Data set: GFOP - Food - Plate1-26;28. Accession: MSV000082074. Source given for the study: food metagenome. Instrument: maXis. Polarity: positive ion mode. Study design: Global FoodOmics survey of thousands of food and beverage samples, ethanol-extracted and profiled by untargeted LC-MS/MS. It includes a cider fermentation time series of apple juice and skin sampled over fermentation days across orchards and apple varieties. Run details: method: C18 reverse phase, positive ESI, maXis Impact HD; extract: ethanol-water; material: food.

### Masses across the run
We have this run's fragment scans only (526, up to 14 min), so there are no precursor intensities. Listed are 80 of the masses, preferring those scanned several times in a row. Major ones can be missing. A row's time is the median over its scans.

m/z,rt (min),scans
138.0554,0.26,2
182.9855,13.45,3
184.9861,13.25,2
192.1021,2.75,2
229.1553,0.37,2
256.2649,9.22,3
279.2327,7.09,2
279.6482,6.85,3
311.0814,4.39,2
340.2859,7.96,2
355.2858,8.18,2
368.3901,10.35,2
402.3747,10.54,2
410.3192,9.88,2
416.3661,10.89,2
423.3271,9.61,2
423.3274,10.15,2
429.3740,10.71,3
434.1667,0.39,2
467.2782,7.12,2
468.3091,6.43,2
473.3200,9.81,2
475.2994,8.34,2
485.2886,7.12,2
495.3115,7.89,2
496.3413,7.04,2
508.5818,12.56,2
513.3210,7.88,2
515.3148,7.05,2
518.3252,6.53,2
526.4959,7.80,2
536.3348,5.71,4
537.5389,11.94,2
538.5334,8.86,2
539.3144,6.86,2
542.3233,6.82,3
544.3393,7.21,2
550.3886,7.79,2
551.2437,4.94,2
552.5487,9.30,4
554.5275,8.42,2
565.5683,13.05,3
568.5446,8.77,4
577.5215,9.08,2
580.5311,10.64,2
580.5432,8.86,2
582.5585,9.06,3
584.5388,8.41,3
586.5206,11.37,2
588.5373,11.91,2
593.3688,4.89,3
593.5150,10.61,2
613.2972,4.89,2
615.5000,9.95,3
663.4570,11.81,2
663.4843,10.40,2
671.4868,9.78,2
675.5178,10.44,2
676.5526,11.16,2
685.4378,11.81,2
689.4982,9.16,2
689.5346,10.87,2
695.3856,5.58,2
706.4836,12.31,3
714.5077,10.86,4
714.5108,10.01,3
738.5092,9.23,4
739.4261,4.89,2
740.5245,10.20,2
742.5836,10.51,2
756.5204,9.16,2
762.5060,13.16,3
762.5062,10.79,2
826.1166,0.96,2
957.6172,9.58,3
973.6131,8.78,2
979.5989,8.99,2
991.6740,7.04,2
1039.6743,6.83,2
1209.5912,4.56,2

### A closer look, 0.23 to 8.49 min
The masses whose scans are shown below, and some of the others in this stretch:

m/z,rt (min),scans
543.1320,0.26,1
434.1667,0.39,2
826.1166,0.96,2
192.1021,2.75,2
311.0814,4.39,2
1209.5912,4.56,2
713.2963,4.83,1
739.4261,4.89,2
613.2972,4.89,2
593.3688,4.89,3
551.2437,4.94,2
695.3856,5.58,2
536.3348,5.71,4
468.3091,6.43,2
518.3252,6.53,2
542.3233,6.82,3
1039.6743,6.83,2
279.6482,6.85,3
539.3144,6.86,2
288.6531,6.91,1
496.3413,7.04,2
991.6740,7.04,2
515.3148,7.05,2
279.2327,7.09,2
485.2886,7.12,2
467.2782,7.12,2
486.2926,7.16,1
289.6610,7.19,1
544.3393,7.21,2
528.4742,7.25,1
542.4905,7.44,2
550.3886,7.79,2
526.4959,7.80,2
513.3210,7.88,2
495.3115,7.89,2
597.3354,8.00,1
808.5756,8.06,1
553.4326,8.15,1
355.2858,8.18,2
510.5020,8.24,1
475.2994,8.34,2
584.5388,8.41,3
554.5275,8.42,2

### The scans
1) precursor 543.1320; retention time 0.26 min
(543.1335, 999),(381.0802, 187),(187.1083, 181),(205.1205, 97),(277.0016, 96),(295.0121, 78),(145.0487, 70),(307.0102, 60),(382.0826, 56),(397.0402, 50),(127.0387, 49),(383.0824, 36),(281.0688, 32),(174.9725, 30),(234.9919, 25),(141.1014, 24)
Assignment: Composition C21H28NaO15+; not identified further. This scan alone may not settle the call.

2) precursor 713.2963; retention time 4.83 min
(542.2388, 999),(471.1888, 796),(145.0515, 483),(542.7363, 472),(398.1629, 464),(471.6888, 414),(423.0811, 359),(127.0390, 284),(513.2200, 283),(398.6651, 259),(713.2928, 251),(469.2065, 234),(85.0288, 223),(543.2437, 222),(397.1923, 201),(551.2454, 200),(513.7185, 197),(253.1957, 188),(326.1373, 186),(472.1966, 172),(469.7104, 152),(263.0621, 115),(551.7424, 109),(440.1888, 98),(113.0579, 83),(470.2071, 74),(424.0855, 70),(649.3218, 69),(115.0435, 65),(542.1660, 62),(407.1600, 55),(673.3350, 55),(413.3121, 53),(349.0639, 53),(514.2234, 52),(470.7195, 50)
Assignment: Precursor loses C6H10O5 to 551.2454. By mass alone: 85.0288 C4H5O2+.

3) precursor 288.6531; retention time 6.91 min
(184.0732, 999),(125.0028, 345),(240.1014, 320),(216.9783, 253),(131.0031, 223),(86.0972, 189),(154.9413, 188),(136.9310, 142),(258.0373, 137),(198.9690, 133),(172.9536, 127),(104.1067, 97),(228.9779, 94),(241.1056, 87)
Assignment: Reads as inorganic or metal-containing ion. This scan alone may not settle the call. Confidence 0.78.

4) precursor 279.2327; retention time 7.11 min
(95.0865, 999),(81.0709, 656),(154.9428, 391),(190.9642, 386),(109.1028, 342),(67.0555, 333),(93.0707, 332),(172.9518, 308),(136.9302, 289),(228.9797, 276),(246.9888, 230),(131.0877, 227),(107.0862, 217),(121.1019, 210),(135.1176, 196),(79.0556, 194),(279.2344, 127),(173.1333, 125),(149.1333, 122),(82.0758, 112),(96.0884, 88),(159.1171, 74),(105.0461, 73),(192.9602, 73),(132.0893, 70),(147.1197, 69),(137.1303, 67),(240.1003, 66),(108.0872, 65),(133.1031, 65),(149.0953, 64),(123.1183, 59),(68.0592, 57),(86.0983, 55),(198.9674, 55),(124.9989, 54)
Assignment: Tentatively the lipid FA 17:3 methyl ester (C18H30O2, [M+H]+). Confidence 0.70.
Peak assignments:
- 67.0555: C5H7+
- 79.0556: C6H7+
- 81.0709: C6H9+ (loss of C12H22O2)
- 93.0707: C7H9+ (loss of C11H22O2)
- 95.0865: C7H11+ (loss of C11H20O2)
- 107.0862: C8H11+ (loss of C10H20O2)
- 121.1019: C9H13+ (loss of C9H18O2)
- 123.1183: C9H15+ (loss of C9H16O2)
- 135.1176: C10H15+ (loss of C8H16O2)
- 149.1333: C11H17+ (loss of C7H14O2)
- 279.2344: C18H31O2+ (precursor)

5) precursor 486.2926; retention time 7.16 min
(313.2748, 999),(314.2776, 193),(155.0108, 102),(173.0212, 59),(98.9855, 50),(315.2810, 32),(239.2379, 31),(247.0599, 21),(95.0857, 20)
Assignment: Tentatively the lipid LPG 16:0 (C22H45O9P, [M+H]+). The selected precursor is its M+1 isotope peak. Confidence 0.60.

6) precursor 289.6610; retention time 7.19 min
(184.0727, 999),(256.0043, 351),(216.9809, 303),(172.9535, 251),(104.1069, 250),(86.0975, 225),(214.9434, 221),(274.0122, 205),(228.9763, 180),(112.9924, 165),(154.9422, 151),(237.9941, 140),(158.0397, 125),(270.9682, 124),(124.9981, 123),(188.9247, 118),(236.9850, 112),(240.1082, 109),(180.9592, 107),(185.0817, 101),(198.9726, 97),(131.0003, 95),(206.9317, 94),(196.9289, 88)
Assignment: By mass alone: 86.0975 C5H12N+.

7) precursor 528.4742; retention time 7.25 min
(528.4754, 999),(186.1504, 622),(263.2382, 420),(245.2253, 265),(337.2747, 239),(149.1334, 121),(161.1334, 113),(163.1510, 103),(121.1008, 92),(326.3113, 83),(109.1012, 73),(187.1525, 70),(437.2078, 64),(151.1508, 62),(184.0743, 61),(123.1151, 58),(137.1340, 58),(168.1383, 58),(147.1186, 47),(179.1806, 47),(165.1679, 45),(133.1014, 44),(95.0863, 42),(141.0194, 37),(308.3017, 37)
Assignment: By mass alone: 161.1334 C12H17+, 149.1334 C11H17+, 141.0194 C6H5O4+, 137.1340 C10H17+, 133.1014 C10H13+, 109.1012 C8H13+, 95.0863 C7H11+.

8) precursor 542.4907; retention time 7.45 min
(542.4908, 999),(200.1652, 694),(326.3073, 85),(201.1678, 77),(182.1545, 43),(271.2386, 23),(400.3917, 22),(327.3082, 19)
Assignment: Tentative composition C31H64N3O4+. Confidence 0.58.
Peak assignments:
- 182.1545: C11H20NO+
- 200.1652: C11H22NO2+
- 326.3073: C20H40NO2+
- 542.4908: C31H64N3O4+ (precursor)

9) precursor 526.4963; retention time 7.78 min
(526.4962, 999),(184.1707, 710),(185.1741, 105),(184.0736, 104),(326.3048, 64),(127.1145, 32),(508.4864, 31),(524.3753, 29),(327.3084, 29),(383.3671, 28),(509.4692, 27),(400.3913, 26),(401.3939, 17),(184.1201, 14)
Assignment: Tentative composition C31H64N3O3+. This scan alone may not settle the call. Confidence 0.69.
Peak assignments:
- 184.1707: C11H22NO+
- 508.4864: C31H62N3O2+ (loss of H2O)
- 526.4962: C31H64N3O3+ (precursor)

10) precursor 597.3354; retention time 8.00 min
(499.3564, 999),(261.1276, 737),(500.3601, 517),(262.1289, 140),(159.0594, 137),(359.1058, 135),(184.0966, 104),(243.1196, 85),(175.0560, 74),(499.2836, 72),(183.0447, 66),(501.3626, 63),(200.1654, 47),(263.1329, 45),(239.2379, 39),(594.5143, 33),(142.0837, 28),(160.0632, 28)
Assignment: Composition C27H54N2O8PS+; not identified further.

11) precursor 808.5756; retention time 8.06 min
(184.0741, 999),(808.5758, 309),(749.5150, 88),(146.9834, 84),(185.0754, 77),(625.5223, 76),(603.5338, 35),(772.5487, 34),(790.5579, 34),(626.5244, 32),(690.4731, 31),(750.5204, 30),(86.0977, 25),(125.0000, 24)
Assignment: Tentative composition C46H81NO8P+. The selected precursor is its M+2 isotope peak. Confidence 0.51.

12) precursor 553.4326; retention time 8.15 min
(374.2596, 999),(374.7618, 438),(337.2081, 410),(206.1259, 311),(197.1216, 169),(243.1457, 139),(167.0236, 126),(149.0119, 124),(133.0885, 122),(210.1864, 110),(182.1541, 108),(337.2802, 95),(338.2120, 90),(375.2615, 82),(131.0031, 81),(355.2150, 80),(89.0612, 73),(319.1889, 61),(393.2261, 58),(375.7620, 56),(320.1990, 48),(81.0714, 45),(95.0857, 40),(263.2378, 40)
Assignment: Tentative composition C29H61O9+. This ion alone may not settle the call. Some main peaks are unassigned, so the spectrum may be mixed.

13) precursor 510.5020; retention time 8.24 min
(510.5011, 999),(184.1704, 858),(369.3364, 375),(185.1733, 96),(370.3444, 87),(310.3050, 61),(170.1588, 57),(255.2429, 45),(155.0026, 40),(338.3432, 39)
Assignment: C31H64N3O2+; most likely C31H63N3O2 as [M+H]+. No structure assigned. Confidence 0.88. Class: Fatty Acyls.
Structure candidates for C31H63N3O2 [M+H]+, most likely first:
- CCCCCCCCCCCCCCCC(=O)NCCCCNCCCNC(=O)CCCCCCC (in silico): 20%
- something else: 80%
Peak assignments:
- 184.1704: C11H22NO+
- 338.3432: C22H44NO+ (loss of C9H20N2O)
- 370.3444: C21H44N3O2+ (loss of C10H20)
- 510.5011: C31H64N3O2+ (precursor)

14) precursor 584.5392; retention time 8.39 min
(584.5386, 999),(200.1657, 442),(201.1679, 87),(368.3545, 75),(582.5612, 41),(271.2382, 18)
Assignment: Formula candidates: C39H70NO2+, score 0.18.

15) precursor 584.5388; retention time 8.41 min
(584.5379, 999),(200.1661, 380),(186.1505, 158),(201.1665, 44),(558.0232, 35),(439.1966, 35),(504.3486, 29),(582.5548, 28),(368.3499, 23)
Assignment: Formula candidates: C39H70NO2+, score 0.42.

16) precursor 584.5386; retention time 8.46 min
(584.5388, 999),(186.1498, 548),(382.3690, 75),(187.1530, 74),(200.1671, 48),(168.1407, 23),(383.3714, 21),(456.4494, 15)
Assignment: Formula candidates: C34H70N3O4+, score 0.43.

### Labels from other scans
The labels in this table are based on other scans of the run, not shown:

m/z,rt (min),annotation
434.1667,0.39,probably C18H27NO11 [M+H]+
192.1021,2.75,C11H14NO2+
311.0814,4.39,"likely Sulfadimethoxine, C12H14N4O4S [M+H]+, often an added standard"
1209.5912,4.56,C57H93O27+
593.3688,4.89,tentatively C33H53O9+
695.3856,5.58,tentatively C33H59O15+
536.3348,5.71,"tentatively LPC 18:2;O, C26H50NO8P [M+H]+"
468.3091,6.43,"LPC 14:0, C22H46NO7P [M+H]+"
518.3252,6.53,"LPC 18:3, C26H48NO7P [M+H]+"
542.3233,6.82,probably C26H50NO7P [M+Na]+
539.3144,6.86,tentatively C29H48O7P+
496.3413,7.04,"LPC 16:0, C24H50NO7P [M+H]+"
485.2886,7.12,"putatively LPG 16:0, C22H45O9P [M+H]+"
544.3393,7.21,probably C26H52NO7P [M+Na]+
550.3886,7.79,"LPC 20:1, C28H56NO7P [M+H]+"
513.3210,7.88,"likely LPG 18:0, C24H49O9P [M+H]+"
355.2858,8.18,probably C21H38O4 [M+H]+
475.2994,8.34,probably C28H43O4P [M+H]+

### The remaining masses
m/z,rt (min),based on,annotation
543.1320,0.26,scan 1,probably C21H28NaO15+
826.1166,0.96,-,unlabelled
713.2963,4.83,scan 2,unlabelled
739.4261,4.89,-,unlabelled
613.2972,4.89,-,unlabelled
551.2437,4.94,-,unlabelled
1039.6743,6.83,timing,probably [2M+H]+ of the molecule that gives 542.3233 (C26H50NO7P)
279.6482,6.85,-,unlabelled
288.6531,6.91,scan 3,probably an inorganic or metal-containing ion
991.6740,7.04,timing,probably [2M+H]+ of the molecule that gives 496.3413 (LPC 16:0)
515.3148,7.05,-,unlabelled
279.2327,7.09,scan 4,"tentatively FA 17:3 methyl ester, C18H30O2 [M+H]+"
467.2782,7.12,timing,probably [M+H-H2O]+ of the molecule that gives 485.2886 (putatively LPG 16:0)
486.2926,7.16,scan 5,perhaps an isotope peak of C22H46O9P+
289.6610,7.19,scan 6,unlabelled
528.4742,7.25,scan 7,unlabelled
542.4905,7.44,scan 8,tentatively C31H64N3O4+
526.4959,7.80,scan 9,tentatively C31H64N3O3+
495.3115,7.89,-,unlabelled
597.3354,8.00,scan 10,probably C27H54N2O8PS+
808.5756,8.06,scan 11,perhaps an isotope peak of C46H81NO8P+
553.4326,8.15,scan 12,tentatively C29H61O9+ (the spectrum may be mixed)
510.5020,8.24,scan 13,probably C31H63N3O2 [M+H]+
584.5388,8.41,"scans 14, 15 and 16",unlabelled
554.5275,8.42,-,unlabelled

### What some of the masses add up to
- At 6.82 min, 2 masses probably come from one molecule, C26H50NO7P: 542.3233 [M+Na]+ and 1039.6743 [2M+H]+.
- At 7.04 min, 2 masses probably come from one molecule, LPC 16:0 (C24H50NO7P): 496.3413 [M+H]+ and 991.6740 [2M+H]+.
- At 7.12 min, 2 masses probably come from one molecule, putatively LPG 16:0 (C22H45O9P): 485.2886 [M+H]+ and 467.2782 [M+H-H2O]+.